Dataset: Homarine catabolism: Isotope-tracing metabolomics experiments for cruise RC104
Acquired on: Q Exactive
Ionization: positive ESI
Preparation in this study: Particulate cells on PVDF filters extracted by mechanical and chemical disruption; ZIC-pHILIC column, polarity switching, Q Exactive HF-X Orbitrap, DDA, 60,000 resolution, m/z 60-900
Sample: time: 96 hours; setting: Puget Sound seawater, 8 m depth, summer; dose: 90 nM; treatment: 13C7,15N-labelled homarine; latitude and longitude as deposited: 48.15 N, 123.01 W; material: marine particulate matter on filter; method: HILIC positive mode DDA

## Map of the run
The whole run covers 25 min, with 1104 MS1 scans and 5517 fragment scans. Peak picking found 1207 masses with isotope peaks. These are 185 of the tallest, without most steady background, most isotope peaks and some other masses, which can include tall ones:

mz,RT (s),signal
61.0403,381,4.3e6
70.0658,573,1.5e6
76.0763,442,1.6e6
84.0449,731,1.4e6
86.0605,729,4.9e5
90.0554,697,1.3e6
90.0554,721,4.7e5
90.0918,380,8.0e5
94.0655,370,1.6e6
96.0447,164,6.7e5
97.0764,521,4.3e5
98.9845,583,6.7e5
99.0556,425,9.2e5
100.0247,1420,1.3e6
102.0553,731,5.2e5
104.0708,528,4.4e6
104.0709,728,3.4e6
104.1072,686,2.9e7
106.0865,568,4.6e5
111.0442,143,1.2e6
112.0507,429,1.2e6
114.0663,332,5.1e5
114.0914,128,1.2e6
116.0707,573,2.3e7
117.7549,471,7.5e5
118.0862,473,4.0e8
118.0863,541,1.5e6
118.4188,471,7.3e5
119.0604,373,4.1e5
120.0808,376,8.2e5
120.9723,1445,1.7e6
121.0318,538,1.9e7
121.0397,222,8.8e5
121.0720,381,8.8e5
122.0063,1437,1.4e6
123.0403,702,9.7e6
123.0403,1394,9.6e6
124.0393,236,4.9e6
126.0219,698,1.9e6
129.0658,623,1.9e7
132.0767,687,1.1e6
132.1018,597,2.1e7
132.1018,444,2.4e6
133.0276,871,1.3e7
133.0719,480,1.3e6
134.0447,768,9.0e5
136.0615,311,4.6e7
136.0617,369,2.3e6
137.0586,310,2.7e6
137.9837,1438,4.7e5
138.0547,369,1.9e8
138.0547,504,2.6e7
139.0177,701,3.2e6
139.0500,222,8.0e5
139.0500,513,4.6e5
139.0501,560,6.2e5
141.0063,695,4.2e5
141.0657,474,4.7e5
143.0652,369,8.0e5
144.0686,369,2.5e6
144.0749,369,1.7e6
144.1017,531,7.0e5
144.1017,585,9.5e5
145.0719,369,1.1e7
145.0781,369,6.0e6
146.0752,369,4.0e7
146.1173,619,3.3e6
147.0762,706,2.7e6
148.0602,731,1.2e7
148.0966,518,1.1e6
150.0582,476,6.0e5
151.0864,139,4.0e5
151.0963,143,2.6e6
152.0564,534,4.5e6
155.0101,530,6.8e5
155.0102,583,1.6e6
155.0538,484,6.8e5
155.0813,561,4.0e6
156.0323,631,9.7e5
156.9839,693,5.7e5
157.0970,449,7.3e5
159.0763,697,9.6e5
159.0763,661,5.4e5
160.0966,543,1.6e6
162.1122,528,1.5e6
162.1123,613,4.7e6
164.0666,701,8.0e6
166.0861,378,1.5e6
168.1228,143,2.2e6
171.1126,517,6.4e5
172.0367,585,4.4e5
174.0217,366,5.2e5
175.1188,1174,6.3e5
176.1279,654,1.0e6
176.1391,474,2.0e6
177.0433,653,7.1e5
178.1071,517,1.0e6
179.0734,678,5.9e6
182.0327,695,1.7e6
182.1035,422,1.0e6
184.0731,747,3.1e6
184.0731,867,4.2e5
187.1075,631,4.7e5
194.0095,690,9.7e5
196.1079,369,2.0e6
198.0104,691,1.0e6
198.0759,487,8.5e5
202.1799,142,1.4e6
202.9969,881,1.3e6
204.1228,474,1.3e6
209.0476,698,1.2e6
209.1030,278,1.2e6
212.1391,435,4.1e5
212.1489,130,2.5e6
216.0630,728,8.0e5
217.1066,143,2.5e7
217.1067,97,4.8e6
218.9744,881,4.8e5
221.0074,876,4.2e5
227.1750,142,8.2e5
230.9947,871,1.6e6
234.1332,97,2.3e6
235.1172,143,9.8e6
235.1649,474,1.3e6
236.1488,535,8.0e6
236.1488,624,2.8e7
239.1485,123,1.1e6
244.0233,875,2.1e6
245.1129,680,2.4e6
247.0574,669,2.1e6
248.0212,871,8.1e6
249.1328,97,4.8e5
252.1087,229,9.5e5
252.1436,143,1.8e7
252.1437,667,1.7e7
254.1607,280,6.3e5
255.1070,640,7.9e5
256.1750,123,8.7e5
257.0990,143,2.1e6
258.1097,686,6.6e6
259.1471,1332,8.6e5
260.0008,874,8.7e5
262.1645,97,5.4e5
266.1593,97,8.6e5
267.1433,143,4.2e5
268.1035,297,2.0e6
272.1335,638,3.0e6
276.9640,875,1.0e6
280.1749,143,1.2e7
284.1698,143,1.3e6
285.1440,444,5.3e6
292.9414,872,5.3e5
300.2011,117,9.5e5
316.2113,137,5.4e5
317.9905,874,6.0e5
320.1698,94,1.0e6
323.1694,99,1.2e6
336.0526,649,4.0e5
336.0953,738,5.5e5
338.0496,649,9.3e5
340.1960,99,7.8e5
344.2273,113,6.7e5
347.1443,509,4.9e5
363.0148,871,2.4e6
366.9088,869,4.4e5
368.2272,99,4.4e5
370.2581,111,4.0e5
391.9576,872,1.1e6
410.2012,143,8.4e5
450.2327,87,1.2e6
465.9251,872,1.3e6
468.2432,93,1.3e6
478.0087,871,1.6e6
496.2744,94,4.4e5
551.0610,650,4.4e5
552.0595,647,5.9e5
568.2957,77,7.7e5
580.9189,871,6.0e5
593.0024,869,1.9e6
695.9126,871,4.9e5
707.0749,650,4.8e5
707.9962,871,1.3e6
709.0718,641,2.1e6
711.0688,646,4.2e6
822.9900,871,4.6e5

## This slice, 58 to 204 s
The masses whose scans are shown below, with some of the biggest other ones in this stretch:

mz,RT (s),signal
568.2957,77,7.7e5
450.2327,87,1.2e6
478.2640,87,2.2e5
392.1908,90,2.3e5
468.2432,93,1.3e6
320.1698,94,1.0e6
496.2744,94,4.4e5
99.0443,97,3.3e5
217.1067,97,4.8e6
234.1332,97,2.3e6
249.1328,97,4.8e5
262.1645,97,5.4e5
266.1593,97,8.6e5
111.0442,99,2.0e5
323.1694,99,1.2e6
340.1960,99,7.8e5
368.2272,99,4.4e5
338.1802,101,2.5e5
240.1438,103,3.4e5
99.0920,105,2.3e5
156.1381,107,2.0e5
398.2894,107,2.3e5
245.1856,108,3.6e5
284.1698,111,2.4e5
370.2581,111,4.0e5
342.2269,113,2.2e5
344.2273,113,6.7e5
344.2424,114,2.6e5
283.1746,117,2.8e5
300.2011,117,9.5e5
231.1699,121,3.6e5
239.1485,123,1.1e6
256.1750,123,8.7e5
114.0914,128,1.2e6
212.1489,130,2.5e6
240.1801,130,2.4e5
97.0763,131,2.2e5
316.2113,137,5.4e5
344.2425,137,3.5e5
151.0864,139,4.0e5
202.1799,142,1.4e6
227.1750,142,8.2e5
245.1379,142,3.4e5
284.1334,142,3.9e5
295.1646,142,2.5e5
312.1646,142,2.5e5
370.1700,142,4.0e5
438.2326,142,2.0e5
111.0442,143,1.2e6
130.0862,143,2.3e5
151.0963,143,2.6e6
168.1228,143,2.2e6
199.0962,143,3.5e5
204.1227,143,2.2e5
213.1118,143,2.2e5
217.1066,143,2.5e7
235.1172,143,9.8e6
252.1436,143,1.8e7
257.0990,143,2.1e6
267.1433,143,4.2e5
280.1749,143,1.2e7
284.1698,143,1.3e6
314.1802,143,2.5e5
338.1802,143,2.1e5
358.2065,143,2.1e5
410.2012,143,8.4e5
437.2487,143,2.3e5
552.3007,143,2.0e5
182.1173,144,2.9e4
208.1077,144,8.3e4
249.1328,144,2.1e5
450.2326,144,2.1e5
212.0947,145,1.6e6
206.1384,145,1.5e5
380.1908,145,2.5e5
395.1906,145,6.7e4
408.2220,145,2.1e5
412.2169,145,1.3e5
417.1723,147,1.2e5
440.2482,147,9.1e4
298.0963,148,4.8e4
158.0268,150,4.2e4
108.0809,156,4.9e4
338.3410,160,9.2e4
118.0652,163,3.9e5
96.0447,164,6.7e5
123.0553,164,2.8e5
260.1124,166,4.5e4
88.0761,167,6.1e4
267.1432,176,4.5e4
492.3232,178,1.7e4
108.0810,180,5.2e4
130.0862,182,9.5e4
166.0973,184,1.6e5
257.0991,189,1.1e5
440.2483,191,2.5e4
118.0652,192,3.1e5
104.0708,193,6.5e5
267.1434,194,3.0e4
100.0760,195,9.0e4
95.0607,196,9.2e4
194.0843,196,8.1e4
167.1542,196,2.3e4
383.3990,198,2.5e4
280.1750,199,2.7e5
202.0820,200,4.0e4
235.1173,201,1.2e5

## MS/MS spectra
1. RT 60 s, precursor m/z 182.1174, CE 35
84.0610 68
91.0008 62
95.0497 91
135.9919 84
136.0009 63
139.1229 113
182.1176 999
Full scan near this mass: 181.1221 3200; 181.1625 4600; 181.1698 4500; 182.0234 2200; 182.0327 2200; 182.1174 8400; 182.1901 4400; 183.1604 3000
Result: Ion formula probably C10H16NO2+. The spectrum may be mixed.

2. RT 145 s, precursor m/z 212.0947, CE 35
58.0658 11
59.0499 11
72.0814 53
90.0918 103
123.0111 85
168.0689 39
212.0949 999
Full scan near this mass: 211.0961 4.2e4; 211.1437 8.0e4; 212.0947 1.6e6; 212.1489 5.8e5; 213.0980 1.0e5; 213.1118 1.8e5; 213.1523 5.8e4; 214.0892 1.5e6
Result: The ion is C7H18NO4S+. Class: Organic sulfonic acids and derivatives.
Peaks:
212.0949 = C7H18NO4S+ precursor
168.0689 = C5H14NO3S+ (loss of C2H4O)
123.0111 = C3H7O3S+ (loss of C4H11NO)
90.0918 = C4H12NO+
72.0814 = C4H10N+
59.0499 = C3H7O+
58.0658 = C3H8N+

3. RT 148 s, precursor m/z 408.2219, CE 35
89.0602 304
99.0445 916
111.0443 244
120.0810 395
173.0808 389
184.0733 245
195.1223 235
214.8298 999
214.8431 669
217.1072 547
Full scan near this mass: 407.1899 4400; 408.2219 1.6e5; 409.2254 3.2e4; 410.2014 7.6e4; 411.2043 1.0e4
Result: Fragments with one fitting formula: 120.0810 C8H10N+, 111.0443 C6H7O2+, 99.0445 C5H7O2+, 89.0602 C4H9O2+. No confident formula. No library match.

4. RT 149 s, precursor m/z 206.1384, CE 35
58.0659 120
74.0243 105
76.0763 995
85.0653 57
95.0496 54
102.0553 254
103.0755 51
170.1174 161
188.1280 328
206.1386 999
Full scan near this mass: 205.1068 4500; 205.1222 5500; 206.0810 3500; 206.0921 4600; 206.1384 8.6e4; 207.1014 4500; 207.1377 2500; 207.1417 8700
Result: [M+H]+ of Dexpanthenol (C9H19NO4); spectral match. CC(C)(CO)C(O)C(=O)NCCCO Regioisomers cannot be ruled out by MS2. Belongs to Lipids and lipid-like molecules > Fatty Acyls.
Peaks:
206.1386 = C9H20NO4+ precursor
188.1280 = C9H18NO3+ (loss of H2O)
170.1174 = C9H16NO2+ (loss of 2 H2O)
103.0755 = C5H11O2+ from *C(O)C(C)(C)CO
102.0553 = C4H8NO2+ from *C(=O)NCCCO
95.0496 = C6H7O+
85.0653 = C5H9O+
76.0763 = C3H10NO+
74.0243 = C2H4NO2+
58.0659 = C3H8N+

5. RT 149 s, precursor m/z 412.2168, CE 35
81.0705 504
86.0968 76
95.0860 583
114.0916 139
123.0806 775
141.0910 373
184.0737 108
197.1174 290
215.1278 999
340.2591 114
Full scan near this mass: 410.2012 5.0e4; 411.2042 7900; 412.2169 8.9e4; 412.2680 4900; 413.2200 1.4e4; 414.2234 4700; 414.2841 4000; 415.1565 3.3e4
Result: The ion is C17H34NO10+.
Peaks:
215.1278 = C11H19O4+
197.1174 = C11H17O3+
141.0910 = C8H13O2+
123.0806 = C8H11O+
95.0860 = C7H11+
81.0705 = C6H9+

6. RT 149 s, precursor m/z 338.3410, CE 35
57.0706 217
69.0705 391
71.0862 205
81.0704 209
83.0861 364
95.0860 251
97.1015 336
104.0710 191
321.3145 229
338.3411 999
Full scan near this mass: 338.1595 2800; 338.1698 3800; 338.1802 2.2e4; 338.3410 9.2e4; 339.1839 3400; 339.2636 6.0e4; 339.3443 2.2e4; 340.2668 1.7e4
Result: Likely formula C22H43NO ([M+H]+, ion C22H44NO+). Class: Fatty Acyls.
Peaks:
338.3411 = C22H44NO+ precursor
97.1015 = C7H13+
95.0860 = C7H11+
83.0861 = C6H11+
81.0704 = C6H9+
71.0862 = C5H11+
69.0705 = C5H9+
57.0706 = C4H9+

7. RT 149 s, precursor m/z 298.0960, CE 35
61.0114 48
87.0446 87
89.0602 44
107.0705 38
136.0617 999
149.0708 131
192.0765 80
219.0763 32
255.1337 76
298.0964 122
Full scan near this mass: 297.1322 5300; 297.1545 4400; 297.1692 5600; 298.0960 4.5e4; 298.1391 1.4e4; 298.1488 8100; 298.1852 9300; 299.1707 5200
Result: [M+H]+ of C11H15N5O3S. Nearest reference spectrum 5'-methylthioadenosine, CSCC1OC(n2cnc3c(N)ncnc32)C(O)C1O; the fit is partial, so an isomer is as likely. Class: Nucleosides, nucleotides, and analogues / 5-deoxyribonucleosides.
Peaks:
298.0964 = C11H16N5O3S+ precursor
136.0617 = C5H6N5+
61.0114 = C2H5S+

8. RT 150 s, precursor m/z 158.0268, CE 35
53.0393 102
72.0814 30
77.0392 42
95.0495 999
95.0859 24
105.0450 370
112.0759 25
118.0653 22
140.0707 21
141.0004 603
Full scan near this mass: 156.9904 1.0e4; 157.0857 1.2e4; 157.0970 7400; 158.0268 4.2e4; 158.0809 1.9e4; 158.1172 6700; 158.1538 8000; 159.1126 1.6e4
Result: The ion is C6H8NO2S+.
Peaks:
141.0004 = C6H5O2S+ (loss of NH3)
95.0495 = C6H7O+ (loss of HNOS)
77.0392 = C6H5+ (loss of H3NO2S)
53.0393 = C4H5+

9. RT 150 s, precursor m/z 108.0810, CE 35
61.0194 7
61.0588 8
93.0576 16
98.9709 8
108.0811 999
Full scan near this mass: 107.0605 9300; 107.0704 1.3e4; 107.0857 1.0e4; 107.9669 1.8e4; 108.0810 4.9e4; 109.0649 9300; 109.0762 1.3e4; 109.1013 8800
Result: Ion formula probably C7H10N+.

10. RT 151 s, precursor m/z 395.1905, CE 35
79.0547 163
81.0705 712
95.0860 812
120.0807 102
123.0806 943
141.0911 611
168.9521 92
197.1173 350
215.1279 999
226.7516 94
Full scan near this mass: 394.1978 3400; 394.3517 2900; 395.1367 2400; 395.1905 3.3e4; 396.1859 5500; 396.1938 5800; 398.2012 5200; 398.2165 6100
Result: Appears at about the same time as scan 5, and the two masses fit one molecule, C17H30O10, as [M+NH4]+ there and [M+H]+ here. So this ion is probably C17H31O10+.
Peaks:
215.1279 = C11H19O4+
197.1173 = C11H17O3+
141.0911 = C8H13O2+
123.0806 = C8H11O+
95.0860 = C7H11+
81.0705 = C6H9+
79.0547 = C6H7+

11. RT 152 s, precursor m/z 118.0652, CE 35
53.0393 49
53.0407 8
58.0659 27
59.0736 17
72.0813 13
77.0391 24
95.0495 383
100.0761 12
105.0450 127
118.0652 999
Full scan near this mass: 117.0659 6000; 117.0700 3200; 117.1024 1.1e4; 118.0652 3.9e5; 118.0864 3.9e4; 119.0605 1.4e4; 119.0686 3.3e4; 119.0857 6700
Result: Ion formula probably C8H8N+.

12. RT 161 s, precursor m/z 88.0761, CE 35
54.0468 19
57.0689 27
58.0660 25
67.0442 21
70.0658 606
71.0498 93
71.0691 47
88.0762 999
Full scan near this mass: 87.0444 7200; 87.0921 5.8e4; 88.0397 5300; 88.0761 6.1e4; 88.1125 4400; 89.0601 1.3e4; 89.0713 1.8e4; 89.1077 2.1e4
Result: Precursor loses NH3 to 71.0498, H2O to 70.0658. Fragments with one fitting formula: 71.0498 C4H7O+, 70.0658 C4H8N+. No confident formula. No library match.

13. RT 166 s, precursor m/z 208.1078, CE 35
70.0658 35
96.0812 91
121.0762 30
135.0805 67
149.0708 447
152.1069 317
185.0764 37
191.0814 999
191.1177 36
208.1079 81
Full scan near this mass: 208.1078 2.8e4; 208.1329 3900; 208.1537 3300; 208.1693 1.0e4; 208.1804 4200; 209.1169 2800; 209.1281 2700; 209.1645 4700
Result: The ion is C10H14N3O2+.
Peaks:
208.1079 = C10H14N3O2+ precursor
191.0814 = C10H11N2O2+ (loss of NH3)
152.1069 = C9H14NO+ (loss of CN2O)
149.0708 = C8H9N2O+ (loss of C2H5NO)
135.0805 = C9H11O+ (loss of CH3N3O)
96.0812 = C6H10N+
Possible structures for C10H10N2O2 [M+NH4]+ (probability):
4-acetyl-1,3-dihydroquinoxalin-2-one, CC(=O)N1CC(=O)Nc2ccccc21 (26%)
N-(2-Oxoindolin-6-yl)acetamide, CC(=O)Nc1ccc2c(c1)NC(=O)C2 (3%)
something else (71%)

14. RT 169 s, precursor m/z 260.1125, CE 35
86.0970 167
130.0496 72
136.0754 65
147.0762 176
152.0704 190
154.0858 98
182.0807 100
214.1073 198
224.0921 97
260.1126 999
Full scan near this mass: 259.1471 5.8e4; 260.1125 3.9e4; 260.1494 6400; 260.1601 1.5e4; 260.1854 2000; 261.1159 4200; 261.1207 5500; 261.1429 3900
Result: Likely formula C11H17NO6 ([M+H]+, ion C11H18NO6+). Class: Carboxylic acids and derivatives.
Peaks:
260.1126 = C11H18NO6+ precursor
224.0921 = C11H14NO4+ (loss of 2 H2O)
214.1073 = C10H16NO4+ (loss of CH2O2)
182.0807 = C9H12NO3+ (loss of C2H6O3)
154.0858 = C8H12NO2+
152.0704 = C8H10NO2+
136.0754 = C8H10NO+
130.0496 = C5H8NO3+
86.0970 = C5H12N+

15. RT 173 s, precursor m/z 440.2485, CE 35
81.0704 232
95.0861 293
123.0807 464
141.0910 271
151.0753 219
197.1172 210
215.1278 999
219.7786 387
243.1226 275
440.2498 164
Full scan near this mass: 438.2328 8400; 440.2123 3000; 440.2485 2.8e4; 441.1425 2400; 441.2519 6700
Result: Fragments with one fitting formula: 141.0910 C8H13O2+, 123.0807 C8H11O+, 95.0861 C7H11+, 81.0704 C6H9+. No confident formula. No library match.

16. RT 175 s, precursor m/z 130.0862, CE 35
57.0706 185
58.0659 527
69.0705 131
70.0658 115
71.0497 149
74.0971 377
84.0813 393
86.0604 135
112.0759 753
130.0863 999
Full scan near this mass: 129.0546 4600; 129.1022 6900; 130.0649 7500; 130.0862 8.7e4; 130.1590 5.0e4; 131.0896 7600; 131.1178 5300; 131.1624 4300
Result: The ion is C6H12NO2+.
Peaks:
130.0863 = C6H12NO2+ precursor
112.0759 = C6H10NO+ (loss of H2O)
86.0604 = C4H8NO+ (loss of C2H4O)
84.0813 = C5H10N+ (loss of CH2O2)
74.0971 = C4H12N+ (loss of C2O2)
71.0497 = C4H7O+ (loss of C2H5NO)
70.0658 = C4H8N+ (loss of C2H4O2)
69.0705 = C5H9+ (loss of CH3NO2)
58.0659 = C3H8N+ (loss of C3H4O2)
57.0706 = C4H9+ (loss of C2H3NO2)

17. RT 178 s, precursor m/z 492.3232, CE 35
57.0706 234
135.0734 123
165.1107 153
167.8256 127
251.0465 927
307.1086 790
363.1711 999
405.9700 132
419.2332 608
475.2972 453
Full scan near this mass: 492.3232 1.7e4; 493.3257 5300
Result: Likely formula C28H43O4P ([M+NH4]+, ion C28H47NO4P+).

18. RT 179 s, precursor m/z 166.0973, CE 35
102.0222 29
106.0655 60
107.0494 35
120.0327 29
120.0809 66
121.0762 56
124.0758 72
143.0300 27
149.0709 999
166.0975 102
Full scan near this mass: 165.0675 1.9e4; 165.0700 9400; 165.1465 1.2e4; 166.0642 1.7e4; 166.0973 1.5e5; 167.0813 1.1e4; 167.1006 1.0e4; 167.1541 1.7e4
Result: Likely formula C8H11N3O ([M+H]+, ion C8H12N3O+).
Peaks:
166.0975 = C8H12N3O+ precursor
149.0709 = C8H9N2O+ (loss of NH3)
124.0758 = C7H10NO+ (loss of CH2N2)
121.0762 = C7H9N2+ (loss of CH3NO)
106.0655 = C7H8N+ (loss of CH4N2O)
Possible structures for C8H11N3O [M+H]+ (probability):
(3-amino-4-methylphenyl)urea, Cc1ccc(NC(N)=O)cc1N (25%)
(5-amino-2-methylphenyl)urea, Cc1ccc(N)cc1NC(N)=O (11%)
(3-amino-2-methylphenyl)urea, Cc1c(N)cccc1NC(N)=O (3%)
something else (61%)

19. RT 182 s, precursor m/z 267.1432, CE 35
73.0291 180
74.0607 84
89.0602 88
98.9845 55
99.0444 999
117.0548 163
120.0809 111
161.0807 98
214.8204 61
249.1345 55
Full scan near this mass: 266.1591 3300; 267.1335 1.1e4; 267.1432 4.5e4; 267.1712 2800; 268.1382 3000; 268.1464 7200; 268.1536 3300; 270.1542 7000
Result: Best formula C11H22O7 as [M+H]+; not identified further.
Peaks:
249.1345 = C11H21O6+ (loss of H2O)
161.0807 = C7H13O4+
117.0548 = C5H9O3+
99.0444 = C5H7O2+
89.0602 = C4H9O2+
73.0291 = C3H5O2+

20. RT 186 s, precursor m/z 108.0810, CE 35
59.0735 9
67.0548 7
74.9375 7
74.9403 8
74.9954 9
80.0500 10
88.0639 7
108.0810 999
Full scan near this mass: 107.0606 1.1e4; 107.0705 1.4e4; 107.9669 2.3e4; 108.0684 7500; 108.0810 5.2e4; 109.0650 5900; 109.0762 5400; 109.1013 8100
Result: Ion formula probably C7H10N+. This scan alone may not settle the call.

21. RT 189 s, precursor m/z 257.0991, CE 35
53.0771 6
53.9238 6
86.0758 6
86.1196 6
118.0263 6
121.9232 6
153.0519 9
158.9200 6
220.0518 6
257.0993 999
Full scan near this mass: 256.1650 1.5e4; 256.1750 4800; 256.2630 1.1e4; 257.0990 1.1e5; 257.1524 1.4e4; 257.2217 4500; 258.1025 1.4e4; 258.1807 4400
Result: The ion is C10H18NaO6+. Another ion of the same compound would help confirm this.

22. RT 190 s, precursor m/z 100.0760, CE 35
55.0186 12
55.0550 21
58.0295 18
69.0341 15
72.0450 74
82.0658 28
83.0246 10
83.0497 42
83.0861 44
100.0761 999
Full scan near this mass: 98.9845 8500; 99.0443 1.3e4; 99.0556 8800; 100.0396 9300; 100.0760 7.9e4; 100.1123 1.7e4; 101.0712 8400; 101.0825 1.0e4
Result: Likely formula C5H9NO ([M+H]+, ion C5H10NO+).
Peaks:
100.0761 = C5H10NO+ precursor
83.0497 = C5H7O+ (loss of NH3)
82.0658 = C5H8N+ (loss of H2O)
72.0450 = C3H6NO+ (loss of C2H4)
69.0341 = C4H5O+ (loss of CH5N)
58.0295 = C2H4NO+ (loss of C3H6)
55.0550 = C4H7+ (loss of CH3NO)
55.0186 = C3H3O+ (loss of C2H7N)
Possible structures for C5H9NO [M+H]+ (probability):
Butyl isocyanate, CCCCN=C=O (16%)
4-ethylazetidin-2-one, CCC1CC(=O)N1 (7%)
something else (77%)

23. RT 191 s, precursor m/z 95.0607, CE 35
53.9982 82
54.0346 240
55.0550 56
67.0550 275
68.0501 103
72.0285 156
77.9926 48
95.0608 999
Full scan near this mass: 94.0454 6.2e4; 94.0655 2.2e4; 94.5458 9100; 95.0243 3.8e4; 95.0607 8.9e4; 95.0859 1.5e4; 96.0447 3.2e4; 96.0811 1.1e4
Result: Precursor loses HCN to 68.0501. Fragments with one fitting formula: 68.0501 C4H6N+. No confident formula. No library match.

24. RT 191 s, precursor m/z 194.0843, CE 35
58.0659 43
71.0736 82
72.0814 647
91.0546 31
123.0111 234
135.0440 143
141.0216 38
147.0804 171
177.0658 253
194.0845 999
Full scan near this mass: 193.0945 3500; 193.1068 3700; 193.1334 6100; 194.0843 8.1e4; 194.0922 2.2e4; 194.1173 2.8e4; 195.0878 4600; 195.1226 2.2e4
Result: Ion formula probably C7H16NO3S+.
Peaks:
194.0845 = C7H16NO3S+ precursor
123.0111 = C3H7O3S+ (loss of C4H9N)
91.0546 = C7H7+
72.0814 = C4H10N+
58.0659 = C3H8N+

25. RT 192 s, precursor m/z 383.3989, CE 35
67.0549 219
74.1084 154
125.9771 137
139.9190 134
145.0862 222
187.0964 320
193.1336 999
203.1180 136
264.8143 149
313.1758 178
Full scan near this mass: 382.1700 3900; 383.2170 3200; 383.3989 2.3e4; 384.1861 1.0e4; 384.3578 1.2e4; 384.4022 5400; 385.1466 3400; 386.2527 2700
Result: Fragments with one fitting formula: 145.0862 C7H13O3+, 67.0549 C5H7+. No confident formula. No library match.

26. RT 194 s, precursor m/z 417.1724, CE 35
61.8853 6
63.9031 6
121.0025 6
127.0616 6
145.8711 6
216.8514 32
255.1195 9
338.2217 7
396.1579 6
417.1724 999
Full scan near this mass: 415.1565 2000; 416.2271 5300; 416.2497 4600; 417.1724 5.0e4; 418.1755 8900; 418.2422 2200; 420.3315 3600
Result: This mass peaks at the same time as that of scan 10, and together they fit one molecule, C17H30O10, as [M+H]+ there and [M+Na]+ here. So this ion is probably C17H30NaO10+.

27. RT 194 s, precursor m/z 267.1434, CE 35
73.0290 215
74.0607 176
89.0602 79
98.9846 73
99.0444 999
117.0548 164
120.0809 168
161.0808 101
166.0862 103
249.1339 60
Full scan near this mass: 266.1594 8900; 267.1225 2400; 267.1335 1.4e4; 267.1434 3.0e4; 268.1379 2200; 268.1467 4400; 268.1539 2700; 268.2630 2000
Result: Fragments with one fitting formula: 120.0809 C8H10N+, 117.0548 C5H9O3+, 99.0444 C5H7O2+, 89.0602 C4H9O2+, 74.0607 C3H8NO+, 73.0290 C3H5O2+. No confident formula. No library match.

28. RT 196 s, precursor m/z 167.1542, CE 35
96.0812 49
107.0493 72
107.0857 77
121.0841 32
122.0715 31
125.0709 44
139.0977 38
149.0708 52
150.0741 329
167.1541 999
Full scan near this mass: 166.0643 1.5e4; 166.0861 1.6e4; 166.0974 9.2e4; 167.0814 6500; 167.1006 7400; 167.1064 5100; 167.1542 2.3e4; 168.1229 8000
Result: Ion formula probably C10H19N2+. This scan alone may not settle the call. The spectrum may be mixed.

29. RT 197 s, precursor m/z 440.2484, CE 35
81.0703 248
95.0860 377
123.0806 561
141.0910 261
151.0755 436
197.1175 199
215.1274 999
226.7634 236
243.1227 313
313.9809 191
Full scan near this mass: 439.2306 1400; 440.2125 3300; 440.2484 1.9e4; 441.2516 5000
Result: Fragments with one fitting formula: 141.0910 C8H13O2+, 123.0806 C8H11O+, 95.0860 C7H11+, 81.0703 C6H9+. No confident formula. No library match.

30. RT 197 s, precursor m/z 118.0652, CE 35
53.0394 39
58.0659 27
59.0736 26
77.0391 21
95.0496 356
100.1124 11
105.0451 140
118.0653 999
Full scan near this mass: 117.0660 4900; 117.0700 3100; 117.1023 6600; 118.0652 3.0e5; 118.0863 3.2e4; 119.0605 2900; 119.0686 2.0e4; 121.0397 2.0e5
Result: Ion formula probably C8H8N+.

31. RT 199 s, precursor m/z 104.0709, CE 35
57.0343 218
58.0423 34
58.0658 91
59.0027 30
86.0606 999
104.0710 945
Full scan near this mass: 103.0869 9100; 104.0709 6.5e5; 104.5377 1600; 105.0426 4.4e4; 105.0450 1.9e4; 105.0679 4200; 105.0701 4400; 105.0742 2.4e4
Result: [M+H]+ of C4H9NO2, probably 3-aminoisobutanoic acid, CC(CN)C(=O)O.
Peaks:
104.0710 = C4H10NO2+ precursor
86.0606 = C4H8NO+ (loss of H2O)
58.0658 = C3H8N+ (loss of CH2O2)
57.0343 = C3H5O+ (loss of CH5NO)
Possible structures for C4H9NO2 [M+H]+ (probability):
3-aminoisobutanoic acid, CC(CN)C(=O)O (80%)
something else (20%)

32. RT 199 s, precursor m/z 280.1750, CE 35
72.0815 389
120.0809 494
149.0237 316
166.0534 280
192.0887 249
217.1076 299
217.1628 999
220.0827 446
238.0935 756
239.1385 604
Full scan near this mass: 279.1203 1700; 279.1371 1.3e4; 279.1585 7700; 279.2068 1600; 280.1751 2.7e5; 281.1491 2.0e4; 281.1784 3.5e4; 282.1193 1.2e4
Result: Fragments with one fitting formula: 120.0809 C8H10N+. No confident formula. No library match.

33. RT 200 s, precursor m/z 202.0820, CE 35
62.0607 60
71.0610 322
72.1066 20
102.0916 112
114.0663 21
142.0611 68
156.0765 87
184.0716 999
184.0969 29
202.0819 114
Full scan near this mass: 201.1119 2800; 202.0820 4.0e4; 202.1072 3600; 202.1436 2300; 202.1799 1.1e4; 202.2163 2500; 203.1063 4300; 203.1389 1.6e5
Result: Precursor loses H2O to 184.0716. Fragments with one fitting formula: 142.0611 C5H8N3O2+, 102.0916 C5H12NO+, 71.0610 C3H7N2+. No confident formula. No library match.

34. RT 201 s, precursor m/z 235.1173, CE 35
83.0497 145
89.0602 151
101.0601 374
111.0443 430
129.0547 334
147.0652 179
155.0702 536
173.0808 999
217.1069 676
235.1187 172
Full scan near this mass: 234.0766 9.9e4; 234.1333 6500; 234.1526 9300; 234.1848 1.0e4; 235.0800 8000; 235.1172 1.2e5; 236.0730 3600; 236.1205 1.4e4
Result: [M+H]+ of C10H18O6; best candidate, uncertain: 6-[2-(2-hydroxyethoxy)ethoxy]-6-oxohexanoic acid, O=C(O)CCCCC(=O)OCCOCCO. Class: Hydroxy acids and derivatives.
Peaks:
235.1187 = C10H19O6+ precursor
217.1069 = C10H17O5+ (loss of H2O)
173.0808 = C8H13O4+ (loss of C2H6O2)
155.0702 = C8H11O3+
147.0652 = C6H11O4+ (loss of C4H8O2)
129.0547 = C6H9O3+
111.0443 = C6H7O2+
101.0601 = C5H9O2+
89.0602 = C4H9O2+
83.0497 = C5H7O+
Possible structures for C10H18O6 [M+H]+ (probability):
6-[2-(2-hydroxyethoxy)ethoxy]-6-oxohexanoic acid, O=C(O)CCCCC(=O)OCCOCCO (53%)
bis(2-hydroxyethyl) hexanedioate, O=C(CCCCC(=O)OCCO)OCCO (18%)
something else (29%)

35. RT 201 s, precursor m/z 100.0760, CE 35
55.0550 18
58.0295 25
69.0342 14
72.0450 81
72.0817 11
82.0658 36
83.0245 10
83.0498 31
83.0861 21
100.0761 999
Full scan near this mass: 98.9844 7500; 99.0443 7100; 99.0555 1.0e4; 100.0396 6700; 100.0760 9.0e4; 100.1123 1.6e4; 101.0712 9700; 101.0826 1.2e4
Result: Likely formula C5H9NO ([M+H]+, ion C5H10NO+).
Peaks:
100.0761 = C5H10NO+ precursor
83.0498 = C5H7O+ (loss of NH3)
82.0658 = C5H8N+ (loss of H2O)
72.0817 = C4H10N+ (loss of CO)
72.0450 = C3H6NO+ (loss of C2H4)
69.0342 = C4H5O+ (loss of CH5N)
58.0295 = C2H4NO+ (loss of C3H6)
55.0550 = C4H7+ (loss of CH3NO)
Possible structures for C5H9NO [M+H]+ (probability):
Butyl isocyanate, CCCCN=C=O (17%)
4-ethylazetidin-2-one, CCC1CC(=O)N1 (7%)
something else (76%)

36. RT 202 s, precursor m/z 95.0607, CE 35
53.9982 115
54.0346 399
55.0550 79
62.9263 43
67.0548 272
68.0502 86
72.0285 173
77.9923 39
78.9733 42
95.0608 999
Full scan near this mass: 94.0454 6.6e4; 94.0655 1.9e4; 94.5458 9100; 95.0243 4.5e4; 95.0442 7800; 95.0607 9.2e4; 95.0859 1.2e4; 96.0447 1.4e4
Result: Precursor loses HCN to 68.0502. Fragments with one fitting formula: 68.0502 C4H6N+, 67.0548 C5H7+. No confident formula. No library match.

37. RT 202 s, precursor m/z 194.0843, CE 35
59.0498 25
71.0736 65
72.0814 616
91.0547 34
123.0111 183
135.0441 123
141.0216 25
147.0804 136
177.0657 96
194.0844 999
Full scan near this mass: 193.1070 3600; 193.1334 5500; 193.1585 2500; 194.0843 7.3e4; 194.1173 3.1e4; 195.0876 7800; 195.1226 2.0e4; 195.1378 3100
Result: Ion formula probably C7H16NO3S+.
Peaks:
194.0844 = C7H16NO3S+ precursor
123.0111 = C3H7O3S+ (loss of C4H9N)
91.0547 = C7H7+
72.0814 = C4H10N+
59.0498 = C3H7O+

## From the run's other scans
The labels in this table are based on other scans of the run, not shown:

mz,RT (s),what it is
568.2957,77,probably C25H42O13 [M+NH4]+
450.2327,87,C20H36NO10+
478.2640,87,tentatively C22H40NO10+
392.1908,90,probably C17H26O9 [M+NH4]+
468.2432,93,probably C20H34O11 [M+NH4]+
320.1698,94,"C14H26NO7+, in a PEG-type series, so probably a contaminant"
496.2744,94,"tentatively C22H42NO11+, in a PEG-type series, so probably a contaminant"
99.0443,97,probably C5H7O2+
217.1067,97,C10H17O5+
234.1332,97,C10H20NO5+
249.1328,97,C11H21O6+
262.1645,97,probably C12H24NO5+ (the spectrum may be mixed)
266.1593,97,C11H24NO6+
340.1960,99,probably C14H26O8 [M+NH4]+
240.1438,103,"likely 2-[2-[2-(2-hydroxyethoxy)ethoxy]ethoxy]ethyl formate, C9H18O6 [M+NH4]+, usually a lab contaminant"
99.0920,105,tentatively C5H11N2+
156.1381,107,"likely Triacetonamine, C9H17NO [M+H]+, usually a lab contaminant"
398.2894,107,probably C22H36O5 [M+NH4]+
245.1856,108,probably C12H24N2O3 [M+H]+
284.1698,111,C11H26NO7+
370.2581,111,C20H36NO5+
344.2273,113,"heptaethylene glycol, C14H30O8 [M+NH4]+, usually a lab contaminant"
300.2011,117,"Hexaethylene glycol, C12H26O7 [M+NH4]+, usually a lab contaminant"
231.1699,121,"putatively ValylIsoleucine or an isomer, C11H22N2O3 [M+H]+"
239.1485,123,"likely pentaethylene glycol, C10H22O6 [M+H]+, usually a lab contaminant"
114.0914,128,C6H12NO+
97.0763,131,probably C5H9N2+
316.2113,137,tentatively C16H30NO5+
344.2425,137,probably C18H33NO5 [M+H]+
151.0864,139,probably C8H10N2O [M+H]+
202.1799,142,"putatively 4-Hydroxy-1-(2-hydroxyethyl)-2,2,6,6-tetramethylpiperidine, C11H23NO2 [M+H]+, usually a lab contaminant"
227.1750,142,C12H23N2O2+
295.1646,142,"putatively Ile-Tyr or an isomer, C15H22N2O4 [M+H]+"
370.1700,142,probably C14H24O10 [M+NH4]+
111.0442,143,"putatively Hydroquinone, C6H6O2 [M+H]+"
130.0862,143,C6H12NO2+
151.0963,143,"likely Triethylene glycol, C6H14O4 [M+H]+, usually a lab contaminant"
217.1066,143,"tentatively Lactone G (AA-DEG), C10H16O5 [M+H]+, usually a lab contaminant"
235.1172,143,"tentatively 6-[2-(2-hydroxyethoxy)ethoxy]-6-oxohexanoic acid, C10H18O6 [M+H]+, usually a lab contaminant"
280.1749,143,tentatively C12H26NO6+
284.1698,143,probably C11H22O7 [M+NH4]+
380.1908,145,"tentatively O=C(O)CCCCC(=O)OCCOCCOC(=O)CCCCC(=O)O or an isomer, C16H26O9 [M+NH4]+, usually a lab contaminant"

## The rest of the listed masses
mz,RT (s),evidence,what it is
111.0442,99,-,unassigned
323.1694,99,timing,probably [M+H]+ of the molecule that gives 340.1960 (C14H26O8)
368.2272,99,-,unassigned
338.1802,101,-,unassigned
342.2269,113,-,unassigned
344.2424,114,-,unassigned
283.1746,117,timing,"probably [M+H]+ of the molecule that gives 300.2011 (Hexaethylene glycol), usually a lab contaminant"
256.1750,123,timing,"probably [M+NH4]+ of the molecule that gives 239.1485 (likely pentaethylene glycol), usually a lab contaminant"
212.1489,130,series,"probably an ethoxylated polymer, one of a series 44.026 Da apart in neutral mass"
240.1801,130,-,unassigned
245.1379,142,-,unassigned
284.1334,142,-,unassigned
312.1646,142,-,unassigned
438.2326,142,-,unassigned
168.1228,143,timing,"probably [M+NH4]+ of the molecule that gives 151.0963 (likely Triethylene glycol), usually a lab contaminant"
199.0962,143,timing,"probably [M+H-H2O]+ of the molecule that gives 217.1066 (tentatively Lactone G (AA-DEG)), usually a lab contaminant"
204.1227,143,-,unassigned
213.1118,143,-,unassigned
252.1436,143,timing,"probably [M+NH4]+ of the molecule that gives 235.1172 (C10H18O6), usually a lab contaminant"
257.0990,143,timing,"probably [M+Na]+ of the molecule that gives 235.1172 (C10H18O6), usually a lab contaminant"
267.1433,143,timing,probably [M+H]+ of the molecule that gives 284.1698 (C11H22O7)
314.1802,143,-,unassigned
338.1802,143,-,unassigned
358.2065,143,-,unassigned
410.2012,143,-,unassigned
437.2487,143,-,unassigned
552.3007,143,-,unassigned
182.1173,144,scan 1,tentatively C10H16NO2+ (the spectrum may be mixed)
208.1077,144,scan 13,C10H14N3O2+
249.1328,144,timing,probably [M+H-H2O]+ of the molecule that gives 284.1698 (C11H22O7)
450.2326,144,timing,"probably [2M+NH4]+ of the molecule that gives 217.1066 (tentatively Lactone G (AA-DEG)), usually a lab contaminant"
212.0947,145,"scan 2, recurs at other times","C7H18NO4S+ (perhaps background, or a peak's tail)"
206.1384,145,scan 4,"putatively Dexpanthenol, C9H19NO4 [M+H]+"
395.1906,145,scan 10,probably C17H30O10 [M+H]+
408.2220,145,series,"probably an ethoxylated polymer, one of a series 44.026 Da apart in neutral mass"
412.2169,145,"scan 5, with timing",probably [M+NH4]+ of the molecule that gives 395.1906 (C17H30O10)
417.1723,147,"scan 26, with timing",probably [M+Na]+ of the molecule that gives 395.1906 (C17H30O10)
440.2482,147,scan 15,unassigned
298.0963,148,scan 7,"tentatively 5'-methylthioadenosine or an isomer, C11H15N5O3S [M+H]+"
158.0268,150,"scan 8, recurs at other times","C6H8NO2S+ (perhaps background, or a peak's tail)"
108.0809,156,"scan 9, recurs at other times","tentatively C7H10N+ (perhaps background, or a peak's tail)"
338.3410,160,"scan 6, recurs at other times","probably C22H43NO [M+H]+ (perhaps background, or a peak's tail)"
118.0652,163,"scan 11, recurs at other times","tentatively C8H8N+ (perhaps background, or a peak's tail)"
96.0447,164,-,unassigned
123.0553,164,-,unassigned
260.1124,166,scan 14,probably C11H17NO6 [M+H]+
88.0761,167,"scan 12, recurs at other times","unassigned (perhaps background, or a peak's tail)"
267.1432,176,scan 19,probably C11H22O7 [M+H]+
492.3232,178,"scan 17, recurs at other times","probably C28H43O4P [M+NH4]+ (perhaps background, or a peak's tail)"
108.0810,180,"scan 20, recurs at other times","tentatively C7H10N+ (perhaps background, or a peak's tail)"
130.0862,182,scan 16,C6H12NO2+
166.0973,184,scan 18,probably C8H11N3O [M+H]+
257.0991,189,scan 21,probably C10H18NaO6+
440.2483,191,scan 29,unassigned
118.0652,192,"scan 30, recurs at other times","tentatively C8H8N+ (perhaps background, or a peak's tail)"
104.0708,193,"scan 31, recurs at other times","likely 3-aminoisobutanoic acid, C4H9NO2 [M+H]+ (perhaps background, or a peak's tail)"
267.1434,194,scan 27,unassigned
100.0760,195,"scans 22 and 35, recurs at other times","probably C5H9NO [M+H]+ (perhaps background, or a peak's tail)"
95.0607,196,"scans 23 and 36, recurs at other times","unassigned (perhaps background, or a peak's tail)"
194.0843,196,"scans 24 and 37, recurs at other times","tentatively C7H16NO3S+ (perhaps background, or a peak's tail)"
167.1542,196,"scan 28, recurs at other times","tentatively C10H19N2+ (the spectrum may be mixed) (perhaps background, or a peak's tail)"
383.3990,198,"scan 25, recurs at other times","unassigned (perhaps background, or a peak's tail)"
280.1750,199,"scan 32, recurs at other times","unassigned (perhaps background, or a peak's tail)"
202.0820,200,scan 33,unassigned
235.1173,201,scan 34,"tentatively 6-[2-(2-hydroxyethoxy)ethoxy]-6-oxohexanoic acid, C10H18O6 [M+H]+, usually a lab contaminant"

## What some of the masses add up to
- At 99 s, 2 masses probably come from one molecule, C14H26O8: 340.1960 [M+NH4]+ and 323.1694 [M+H]+.
- At 117 s, 2 masses probably come from one molecule, Hexaethylene glycol (C12H26O7), usually a lab contaminant: 300.2011 [M+NH4]+ and 283.1746 [M+H]+.
- At 123 s, 2 masses probably come from one molecule, likely pentaethylene glycol (C10H22O6), usually a lab contaminant: 239.1485 [M+H]+ and 256.1750 [M+NH4]+.
- At 143 s, 2 masses probably come from one molecule, likely Triethylene glycol (C6H14O4), usually a lab contaminant: 151.0963 [M+H]+ and 168.1228 [M+NH4]+.
- At 143 s, 3 masses probably come from one molecule, tentatively Lactone G (AA-DEG) (C10H16O5), usually a lab contaminant: 217.1066 [M+H]+, 199.0962 [M+H-H2O]+ and 450.2326 [2M+NH4]+.
- At 143 s, 3 masses probably come from one molecule, tentatively 6-[2-(2-hydroxyethoxy)ethoxy]-6-oxohexanoic acid (C10H18O6), usually a lab contaminant: 235.1172 [M+H]+, 257.0990 [M+Na]+ and 252.1436 [M+NH4]+.
- At 143 s, 3 masses probably come from one molecule, C11H22O7: 284.1698 [M+NH4]+, 267.1433 [M+H]+ and 249.1328 [M+H-H2O]+.
- At 145 s, 3 masses probably come from one molecule, C17H30O10: 395.1906 [M+H]+, 417.1723 [M+Na]+ and 412.2169 [M+NH4]+.